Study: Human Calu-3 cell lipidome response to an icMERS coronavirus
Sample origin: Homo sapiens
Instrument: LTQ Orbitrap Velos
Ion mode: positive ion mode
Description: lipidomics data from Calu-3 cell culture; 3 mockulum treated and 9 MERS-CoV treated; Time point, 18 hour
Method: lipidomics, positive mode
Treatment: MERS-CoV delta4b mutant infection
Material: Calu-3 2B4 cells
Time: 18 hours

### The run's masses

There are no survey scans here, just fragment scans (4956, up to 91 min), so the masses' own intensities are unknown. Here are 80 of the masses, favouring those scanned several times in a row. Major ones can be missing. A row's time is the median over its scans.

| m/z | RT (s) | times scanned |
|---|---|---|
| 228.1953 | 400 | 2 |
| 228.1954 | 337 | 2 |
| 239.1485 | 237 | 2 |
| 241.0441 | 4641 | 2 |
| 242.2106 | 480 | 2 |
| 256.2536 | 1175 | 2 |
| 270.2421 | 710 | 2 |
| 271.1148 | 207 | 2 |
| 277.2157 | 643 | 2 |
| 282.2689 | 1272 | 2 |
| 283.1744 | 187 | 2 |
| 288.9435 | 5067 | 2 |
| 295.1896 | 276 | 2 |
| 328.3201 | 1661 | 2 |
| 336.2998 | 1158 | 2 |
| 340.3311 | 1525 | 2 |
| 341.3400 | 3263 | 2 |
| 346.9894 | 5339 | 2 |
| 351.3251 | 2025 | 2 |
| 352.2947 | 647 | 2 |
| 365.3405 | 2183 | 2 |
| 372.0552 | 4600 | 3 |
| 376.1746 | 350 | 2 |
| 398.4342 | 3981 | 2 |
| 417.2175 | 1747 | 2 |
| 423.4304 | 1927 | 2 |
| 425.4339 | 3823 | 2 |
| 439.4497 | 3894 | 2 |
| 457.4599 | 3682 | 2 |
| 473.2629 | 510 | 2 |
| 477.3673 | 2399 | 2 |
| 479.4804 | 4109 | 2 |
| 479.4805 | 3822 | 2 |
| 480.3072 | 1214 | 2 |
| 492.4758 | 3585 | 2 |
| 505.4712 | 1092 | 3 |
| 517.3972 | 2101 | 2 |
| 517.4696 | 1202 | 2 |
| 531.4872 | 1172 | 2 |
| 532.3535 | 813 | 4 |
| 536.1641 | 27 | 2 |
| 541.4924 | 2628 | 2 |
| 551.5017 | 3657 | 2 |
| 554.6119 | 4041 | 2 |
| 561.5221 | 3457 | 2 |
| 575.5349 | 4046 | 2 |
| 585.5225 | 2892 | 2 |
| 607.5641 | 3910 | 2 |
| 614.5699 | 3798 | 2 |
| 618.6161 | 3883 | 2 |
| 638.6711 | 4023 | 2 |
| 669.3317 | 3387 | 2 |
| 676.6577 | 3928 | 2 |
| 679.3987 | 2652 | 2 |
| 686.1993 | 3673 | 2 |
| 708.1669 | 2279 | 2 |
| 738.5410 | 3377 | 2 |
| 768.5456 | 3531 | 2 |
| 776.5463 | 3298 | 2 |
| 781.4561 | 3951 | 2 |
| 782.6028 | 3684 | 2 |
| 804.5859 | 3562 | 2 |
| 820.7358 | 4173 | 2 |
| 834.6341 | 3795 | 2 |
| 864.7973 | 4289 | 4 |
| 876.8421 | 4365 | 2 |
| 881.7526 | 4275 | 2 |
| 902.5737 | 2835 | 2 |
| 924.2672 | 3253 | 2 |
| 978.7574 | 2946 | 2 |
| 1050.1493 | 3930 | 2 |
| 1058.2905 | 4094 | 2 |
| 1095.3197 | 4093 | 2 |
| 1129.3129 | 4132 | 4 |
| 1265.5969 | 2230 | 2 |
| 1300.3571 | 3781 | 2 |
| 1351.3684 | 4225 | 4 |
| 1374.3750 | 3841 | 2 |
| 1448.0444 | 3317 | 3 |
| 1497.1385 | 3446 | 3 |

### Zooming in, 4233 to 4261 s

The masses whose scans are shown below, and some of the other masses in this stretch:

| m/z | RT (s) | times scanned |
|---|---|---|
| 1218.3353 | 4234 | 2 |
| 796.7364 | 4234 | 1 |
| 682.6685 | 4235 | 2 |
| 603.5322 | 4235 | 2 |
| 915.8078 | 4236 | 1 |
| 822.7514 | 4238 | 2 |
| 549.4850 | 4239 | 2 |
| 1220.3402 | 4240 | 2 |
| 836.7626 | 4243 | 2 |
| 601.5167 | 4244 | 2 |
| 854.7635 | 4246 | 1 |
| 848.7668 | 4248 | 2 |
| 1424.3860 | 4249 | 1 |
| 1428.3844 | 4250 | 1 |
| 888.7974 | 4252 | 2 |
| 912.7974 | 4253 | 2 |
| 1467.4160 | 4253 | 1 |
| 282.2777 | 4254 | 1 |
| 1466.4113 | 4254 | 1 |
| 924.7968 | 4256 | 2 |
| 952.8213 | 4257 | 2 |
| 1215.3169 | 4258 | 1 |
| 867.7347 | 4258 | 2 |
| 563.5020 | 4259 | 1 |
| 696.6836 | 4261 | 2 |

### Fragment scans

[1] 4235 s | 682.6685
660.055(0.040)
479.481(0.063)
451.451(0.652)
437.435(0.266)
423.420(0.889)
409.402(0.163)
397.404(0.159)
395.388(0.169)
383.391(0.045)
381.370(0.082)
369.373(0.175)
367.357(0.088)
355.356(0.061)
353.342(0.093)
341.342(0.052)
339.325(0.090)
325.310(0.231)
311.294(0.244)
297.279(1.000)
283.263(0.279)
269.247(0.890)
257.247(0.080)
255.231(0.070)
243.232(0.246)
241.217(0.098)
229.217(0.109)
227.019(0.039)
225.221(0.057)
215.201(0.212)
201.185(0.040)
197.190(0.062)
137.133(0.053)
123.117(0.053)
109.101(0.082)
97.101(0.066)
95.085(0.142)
C43H88NO4+; most likely C43H84O4 as [M+NH4]+. No structure assigned.
Peaks:
95.085 C7H11+
97.101 C7H13+
109.101 C8H13+
123.117 C9H15+
137.133 C10H17+
197.190 C13H25O+
215.201 C13H27O2+
225.221 C15H29O+
229.217 C14H29O2+
241.217 C15H29O2+
243.232 C15H31O2+
255.231 C16H31O2+
257.247 C16H33O2+
269.247 C17H33O2+
283.263 C18H35O2+
297.279 C19H37O2+
311.294 C20H39O2+
325.310 C21H41O2+
339.325 C22H43O2+
341.342 C22H45O2+
353.342 C23H45O2+
355.356 C23H47O2+
367.357 C24H47O2+
369.373 C24H49O2+
395.388 C26H51O2+
397.404 C26H53O2+
423.420 C28H55O2+
437.435 C29H57O2+
451.451 C30H59O2+
479.481 C32H63O2+

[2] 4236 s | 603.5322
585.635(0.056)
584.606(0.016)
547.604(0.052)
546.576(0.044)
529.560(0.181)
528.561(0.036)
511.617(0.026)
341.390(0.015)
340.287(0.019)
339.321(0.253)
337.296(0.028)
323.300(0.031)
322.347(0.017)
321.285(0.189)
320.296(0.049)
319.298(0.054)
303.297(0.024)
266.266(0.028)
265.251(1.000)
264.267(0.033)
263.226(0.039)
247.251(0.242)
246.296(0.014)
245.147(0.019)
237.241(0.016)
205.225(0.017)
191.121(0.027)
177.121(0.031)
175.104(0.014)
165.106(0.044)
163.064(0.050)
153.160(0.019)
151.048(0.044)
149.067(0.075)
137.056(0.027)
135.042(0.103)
Composition C39H71O4+; not identified further. A better scan would help confirm this.

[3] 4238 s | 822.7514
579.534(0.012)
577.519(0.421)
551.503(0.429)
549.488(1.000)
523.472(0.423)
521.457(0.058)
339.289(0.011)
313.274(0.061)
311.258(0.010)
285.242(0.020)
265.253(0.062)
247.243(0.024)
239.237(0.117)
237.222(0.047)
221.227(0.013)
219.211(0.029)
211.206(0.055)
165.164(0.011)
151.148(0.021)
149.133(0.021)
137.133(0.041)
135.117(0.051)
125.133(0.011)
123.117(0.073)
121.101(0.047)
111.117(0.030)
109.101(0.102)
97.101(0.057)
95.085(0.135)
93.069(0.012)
Lipid: TG 48:1 (C51H96O6, [M+NH4]+).
Peaks:
95.085 C7H11+
97.101 C7H13+
109.101 C8H13+
121.101 C9H13+
123.117 C9H15+
135.117 C10H15+
137.133 C10H17+
211.206 C14H27O+
237.222 C16H29O+
239.237 C16H31O+
265.253 C18H33O+
313.274 C19H37O3+
521.457 C33H61O4+
523.472 C33H63O4+
549.488 C35H65O4+
551.503 C35H67O4+
577.519 C37H69O4+

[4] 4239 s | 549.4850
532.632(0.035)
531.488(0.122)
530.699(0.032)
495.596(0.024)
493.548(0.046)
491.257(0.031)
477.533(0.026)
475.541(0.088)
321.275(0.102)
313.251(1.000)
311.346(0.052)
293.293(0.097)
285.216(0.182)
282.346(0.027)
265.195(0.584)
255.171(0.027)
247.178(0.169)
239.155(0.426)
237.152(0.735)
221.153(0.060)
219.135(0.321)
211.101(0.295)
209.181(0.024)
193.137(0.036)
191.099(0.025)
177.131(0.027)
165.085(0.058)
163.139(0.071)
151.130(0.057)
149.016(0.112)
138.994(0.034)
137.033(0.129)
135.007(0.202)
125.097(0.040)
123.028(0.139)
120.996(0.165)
Composition C35H65O4+; not identified further. A better scan would help confirm this. Some main peaks are unassigned, so the spectrum may be mixed.

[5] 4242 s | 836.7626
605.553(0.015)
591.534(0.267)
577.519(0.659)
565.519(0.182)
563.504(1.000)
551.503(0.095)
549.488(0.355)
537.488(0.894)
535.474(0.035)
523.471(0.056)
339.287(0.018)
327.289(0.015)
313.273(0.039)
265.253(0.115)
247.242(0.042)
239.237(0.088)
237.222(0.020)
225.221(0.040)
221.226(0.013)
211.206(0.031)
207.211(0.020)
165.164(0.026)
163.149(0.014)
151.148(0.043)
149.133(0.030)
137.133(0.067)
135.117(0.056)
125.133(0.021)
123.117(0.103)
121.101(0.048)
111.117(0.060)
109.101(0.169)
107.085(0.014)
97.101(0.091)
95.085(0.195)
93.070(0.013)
Lipid: TG 49:1 (C52H98O6, [M+NH4]+).
Peaks:
95.085 C7H11+
97.101 C7H13+
109.101 C8H13+
111.117 C8H15+
121.101 C9H13+
123.117 C9H15+
135.117 C10H15+
137.133 C10H17+
151.148 C11H19+
239.237 C16H31O+
247.242 C18H31+
265.253 C18H33O+
523.471 C33H63O4+
537.488 C34H65O4+
549.488 C35H65O4+
551.503 C35H67O4+
563.504 C36H67O4+
565.519 C36H69O4+
577.519 C37H69O4+
591.534 C38H71O4+

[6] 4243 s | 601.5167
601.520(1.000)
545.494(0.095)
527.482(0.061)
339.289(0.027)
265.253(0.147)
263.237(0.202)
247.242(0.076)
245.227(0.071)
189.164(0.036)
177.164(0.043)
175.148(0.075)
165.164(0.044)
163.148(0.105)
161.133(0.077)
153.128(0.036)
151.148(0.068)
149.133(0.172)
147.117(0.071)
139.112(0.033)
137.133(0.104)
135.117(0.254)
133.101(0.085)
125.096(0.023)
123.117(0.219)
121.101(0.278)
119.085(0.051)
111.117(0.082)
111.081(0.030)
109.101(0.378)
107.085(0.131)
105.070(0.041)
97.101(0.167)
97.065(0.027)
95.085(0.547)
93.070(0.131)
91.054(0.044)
Tentative composition C39H69O4+.
Peaks:
91.054 C7H7+
93.070 C7H9+
95.085 C7H11+
97.065 C6H9O+
97.101 C7H13+
105.070 C8H9+
107.085 C8H11+
109.101 C8H13+
111.081 C7H11O+
111.117 C8H15+
119.085 C9H11+
121.101 C9H13+
123.117 C9H15+
125.096 C8H13O+
133.101 C10H13+
135.117 C10H15+
137.133 C10H17+
139.112 C9H15O+
147.117 C11H15+
149.133 C11H17+
151.148 C11H19+
153.128 C10H17O+
161.133 C12H17+
163.148 C12H19+
165.164 C12H21+
175.148 C13H19+
177.164 C13H21+
189.164 C14H21+
245.227 C18H29+
247.242 C18H31+
263.237 C18H31O+
265.253 C18H33O+
339.289 C21H39O3+
527.482 C36H63O2+ (C3H6O2 lost)
545.494 C36H65O3+ (C3H4O lost)
601.520 C39H69O4+ precursor

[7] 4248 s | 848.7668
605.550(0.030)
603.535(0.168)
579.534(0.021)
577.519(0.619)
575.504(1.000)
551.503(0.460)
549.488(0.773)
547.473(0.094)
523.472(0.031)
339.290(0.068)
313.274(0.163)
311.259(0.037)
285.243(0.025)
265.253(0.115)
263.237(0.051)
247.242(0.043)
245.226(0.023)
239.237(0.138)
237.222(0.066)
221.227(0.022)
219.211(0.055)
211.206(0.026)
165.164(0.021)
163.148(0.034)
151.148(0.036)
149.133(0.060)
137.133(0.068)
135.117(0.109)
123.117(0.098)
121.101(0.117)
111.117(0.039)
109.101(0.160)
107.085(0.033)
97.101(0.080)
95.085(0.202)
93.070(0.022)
Lipid: TG 50:2 (C53H98O6, [M+NH4]+). Only the total of carbons and double bonds is known.
Peaks:
95.085 C7H11+
97.101 C7H13+
109.101 C8H13+
121.101 C9H13+
123.117 C9H15+
135.117 C10H15+
137.133 C10H17+
149.133 C11H17+
219.211 C16H27+
237.222 C16H29O+
239.237 C16H31O+
247.242 C18H31+
263.237 C18H31O+
265.253 C18H33O+
313.274 C19H37O3+
339.290 C21H39O3+
547.473 C35H63O4+
549.488 C35H65O4+
551.503 C35H67O4+
575.504 C37H67O4+
577.519 C37H69O4+
603.535 C39H71O4+

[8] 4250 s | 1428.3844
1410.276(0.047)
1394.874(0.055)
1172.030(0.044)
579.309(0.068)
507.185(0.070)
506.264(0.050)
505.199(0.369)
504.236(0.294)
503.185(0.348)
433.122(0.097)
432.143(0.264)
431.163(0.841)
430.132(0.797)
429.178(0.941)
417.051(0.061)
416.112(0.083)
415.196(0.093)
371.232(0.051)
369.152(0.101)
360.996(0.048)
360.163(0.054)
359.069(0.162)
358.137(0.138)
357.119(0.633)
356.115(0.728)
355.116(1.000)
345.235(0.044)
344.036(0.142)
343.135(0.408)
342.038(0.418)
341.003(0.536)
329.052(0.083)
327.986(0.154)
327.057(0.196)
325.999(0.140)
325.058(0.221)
Likely siloxane background ion. A better scan would help confirm this.

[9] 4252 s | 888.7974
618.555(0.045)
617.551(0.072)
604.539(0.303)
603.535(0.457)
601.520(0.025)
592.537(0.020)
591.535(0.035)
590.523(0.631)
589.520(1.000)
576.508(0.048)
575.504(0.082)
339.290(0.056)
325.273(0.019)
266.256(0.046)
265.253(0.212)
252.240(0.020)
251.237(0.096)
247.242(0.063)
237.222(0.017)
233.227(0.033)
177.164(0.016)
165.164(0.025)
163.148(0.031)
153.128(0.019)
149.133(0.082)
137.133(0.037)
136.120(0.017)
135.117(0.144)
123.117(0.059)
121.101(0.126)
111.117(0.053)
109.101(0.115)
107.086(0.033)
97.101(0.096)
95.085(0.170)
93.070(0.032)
triacylglycerol; TG 53:3; C56H102O6; [M+NH4]+. Sum composition; the individual chains are not resolved.
Peaks:
95.085 C7H11+
97.101 C7H13+
109.101 C8H13+
111.117 C8H15+
121.101 C9H13+
123.117 C9H15+
135.117 C10H15+
149.133 C11H17+
247.242 C18H31+
251.237 C17H31O+
265.253 C18H33O+
339.290 C21H39O3+
575.504 C37H67O4+
589.520 C38H69O4+
603.535 C39H71O4+
617.551 C40H73O4+

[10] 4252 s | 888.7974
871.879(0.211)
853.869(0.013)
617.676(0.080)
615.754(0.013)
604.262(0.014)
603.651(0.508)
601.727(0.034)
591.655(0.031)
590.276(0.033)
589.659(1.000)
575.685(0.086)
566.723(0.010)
Composition C56H106NO6+; not identified further. A better scan would help confirm this.

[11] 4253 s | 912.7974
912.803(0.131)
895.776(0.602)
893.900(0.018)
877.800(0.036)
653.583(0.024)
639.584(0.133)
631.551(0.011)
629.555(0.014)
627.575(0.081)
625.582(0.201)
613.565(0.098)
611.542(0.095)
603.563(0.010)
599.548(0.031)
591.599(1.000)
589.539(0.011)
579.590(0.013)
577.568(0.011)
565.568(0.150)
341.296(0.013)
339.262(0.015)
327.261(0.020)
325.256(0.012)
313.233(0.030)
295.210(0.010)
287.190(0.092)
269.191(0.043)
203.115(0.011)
Tentative composition C58H106NO6+. A better scan would help confirm this.

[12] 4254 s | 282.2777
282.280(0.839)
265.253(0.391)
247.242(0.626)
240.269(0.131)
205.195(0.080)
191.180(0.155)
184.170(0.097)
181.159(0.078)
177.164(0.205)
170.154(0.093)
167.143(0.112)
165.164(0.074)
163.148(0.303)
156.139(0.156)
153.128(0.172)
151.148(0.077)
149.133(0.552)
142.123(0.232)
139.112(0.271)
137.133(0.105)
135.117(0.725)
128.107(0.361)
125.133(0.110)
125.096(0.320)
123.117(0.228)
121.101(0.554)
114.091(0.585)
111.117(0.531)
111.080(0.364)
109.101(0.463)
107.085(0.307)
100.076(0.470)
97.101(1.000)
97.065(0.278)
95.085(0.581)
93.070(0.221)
FA 18:1 amide, C18H35NO, [M+H]+ (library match).
Peaks:
93.070 C7H9+
95.085 C7H11+ (C11H25NO lost)
97.065 C6H9O+ (C12H27N lost)
97.101 C7H13+ (C11H23NO lost)
100.076 C5H10NO+ (C13H26 lost)
107.085 C8H11+
109.101 C8H13+ (C10H23NO lost)
111.080 C7H11O+ (C11H25N lost)
111.117 C8H15+ (C10H21NO lost)
114.091 C6H12NO+ (C12H24 lost)
121.101 C9H13+
123.117 C9H15+ (C9H21NO lost)
125.096 C8H13O+ (C10H23N lost)
125.133 C9H17+ (C9H19NO lost)
128.107 C7H14NO+ (C11H22 lost)
135.117 C10H15+
137.133 C10H17+ (C8H19NO lost)
139.112 C9H15O+ (C9H21N lost)
142.123 C8H16NO+ (C10H20 lost)
149.133 C11H17+
151.148 C11H19+ (C7H17NO lost)
153.128 C10H17O+ (C8H19N lost)
156.139 C9H18NO+ (C9H18 lost)
165.164 C12H21+ (C6H15NO lost)
167.143 C11H19O+ (C7H17N lost)
170.154 C10H20NO+ (C8H16 lost)
181.159 C12H21O+ (C6H15N lost)
184.170 C11H22NO+ (C7H14 lost)
247.242 C18H31+ (H2O + NH3 lost)
265.253 C18H33O+ (NH3 lost)
282.280 C18H36NO+ precursor

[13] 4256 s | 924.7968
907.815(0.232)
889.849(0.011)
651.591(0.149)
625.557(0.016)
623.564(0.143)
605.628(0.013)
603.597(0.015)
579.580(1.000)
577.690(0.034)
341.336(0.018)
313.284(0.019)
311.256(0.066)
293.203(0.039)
Tentative composition C59H106NO6+.

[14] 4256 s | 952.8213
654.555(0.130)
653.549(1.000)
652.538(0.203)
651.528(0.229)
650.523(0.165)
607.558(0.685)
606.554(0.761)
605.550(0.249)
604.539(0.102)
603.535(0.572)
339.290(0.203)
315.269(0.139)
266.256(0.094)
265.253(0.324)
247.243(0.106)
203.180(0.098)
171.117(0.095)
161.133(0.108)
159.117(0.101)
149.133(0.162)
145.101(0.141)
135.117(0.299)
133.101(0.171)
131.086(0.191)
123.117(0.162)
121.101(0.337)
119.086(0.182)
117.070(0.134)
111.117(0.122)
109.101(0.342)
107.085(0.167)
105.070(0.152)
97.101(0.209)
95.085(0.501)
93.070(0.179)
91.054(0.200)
Fragments with one fitting formula: 171.117 C13H15+, 161.133 C12H17+, 159.117 C12H15+, 149.133 C11H17+, 145.101 C11H13+, 135.117 C10H15+, 133.101 C10H13+, 131.086 C10H11+, 123.117 C9H15+, 121.101 C9H13+, 119.086 C9H11+, 117.070 C9H9+, 111.117 C8H15+, 109.101 C8H13+, 107.085 C8H11+, 105.070 C8H9+, 97.101 C7H13+, 95.085 C7H11+, 93.070 C7H9+, 91.054 C7H7+. Commonly read as 91.054 (benzyl or tropylium), though other structures fit.

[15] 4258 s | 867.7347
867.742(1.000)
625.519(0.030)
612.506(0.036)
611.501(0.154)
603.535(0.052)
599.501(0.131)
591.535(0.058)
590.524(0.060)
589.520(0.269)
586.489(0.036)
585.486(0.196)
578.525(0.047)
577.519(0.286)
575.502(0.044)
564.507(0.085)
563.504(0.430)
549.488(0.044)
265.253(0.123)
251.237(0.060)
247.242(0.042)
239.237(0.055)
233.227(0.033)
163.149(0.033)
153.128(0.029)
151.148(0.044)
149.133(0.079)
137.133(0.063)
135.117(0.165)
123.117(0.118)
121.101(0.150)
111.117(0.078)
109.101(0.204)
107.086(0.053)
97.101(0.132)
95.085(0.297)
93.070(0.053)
Tentative composition C54H100NaO6+. Another ion of the same compound would help confirm this.
Peaks:
93.070 C7H9+
95.085 C7H11+
97.101 C7H13+
107.086 C8H11+
109.101 C8H13+
111.117 C8H15+
121.101 C9H13+
123.117 C9H15+
135.117 C10H15+
137.133 C10H17+
149.133 C11H17+
151.148 C11H19+
153.128 C10H17O+
163.149 C12H19+
233.227 C17H29+
239.237 C16H31O+
247.242 C18H31+
251.237 C17H31O+
265.253 C18H33O+
611.501 C38H68NaO4+
625.519 C39H70NaO4+
867.742 C54H100NaO6+ precursor

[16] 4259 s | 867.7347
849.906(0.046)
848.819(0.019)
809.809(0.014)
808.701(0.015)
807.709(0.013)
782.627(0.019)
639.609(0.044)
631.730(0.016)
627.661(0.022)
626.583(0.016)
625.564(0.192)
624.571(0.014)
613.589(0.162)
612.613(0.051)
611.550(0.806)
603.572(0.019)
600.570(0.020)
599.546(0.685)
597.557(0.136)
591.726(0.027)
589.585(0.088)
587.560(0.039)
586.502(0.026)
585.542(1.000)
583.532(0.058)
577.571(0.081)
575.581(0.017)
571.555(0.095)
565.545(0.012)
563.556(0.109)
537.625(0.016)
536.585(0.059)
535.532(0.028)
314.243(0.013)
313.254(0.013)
Composition C54H100NaO6+; not identified further. A better scan would help confirm this.

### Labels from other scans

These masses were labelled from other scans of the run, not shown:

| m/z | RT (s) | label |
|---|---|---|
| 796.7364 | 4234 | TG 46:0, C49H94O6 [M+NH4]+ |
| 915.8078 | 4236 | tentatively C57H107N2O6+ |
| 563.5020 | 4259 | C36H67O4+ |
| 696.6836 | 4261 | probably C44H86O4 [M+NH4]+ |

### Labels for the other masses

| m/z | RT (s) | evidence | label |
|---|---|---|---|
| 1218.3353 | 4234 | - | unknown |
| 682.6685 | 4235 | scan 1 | probably C43H84O4 [M+NH4]+ |
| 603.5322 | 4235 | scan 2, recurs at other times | probably C39H71O4+ (perhaps background, or a peak's tail) |
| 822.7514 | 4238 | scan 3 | TG 48:1, C51H96O6 [M+NH4]+ |
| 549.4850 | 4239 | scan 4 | probably C35H65O4+ (the spectrum may be mixed) |
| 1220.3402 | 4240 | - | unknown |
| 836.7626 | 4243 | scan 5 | TG 49:1, C52H98O6 [M+NH4]+ |
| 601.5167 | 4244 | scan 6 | tentatively C39H69O4+ |
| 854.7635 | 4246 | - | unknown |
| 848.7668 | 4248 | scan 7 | TG 50:2, C53H98O6 [M+NH4]+ |
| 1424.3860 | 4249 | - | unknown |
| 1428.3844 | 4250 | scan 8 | probably a siloxane background ion |
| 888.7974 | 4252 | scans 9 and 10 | TG 53:3, C56H102O6 [M+NH4]+ |
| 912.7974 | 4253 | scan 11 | tentatively C58H106NO6+ |
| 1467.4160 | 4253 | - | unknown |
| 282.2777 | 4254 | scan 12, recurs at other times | putatively FA 18:1 amide, C18H35NO [M+H]+, usually a lab contaminant (perhaps background, or a peak's tail) |
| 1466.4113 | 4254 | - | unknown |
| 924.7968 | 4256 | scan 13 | tentatively C59H106NO6+ |
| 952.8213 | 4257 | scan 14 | unknown |
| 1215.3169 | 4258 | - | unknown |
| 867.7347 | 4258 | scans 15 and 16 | tentatively C54H100NaO6+ |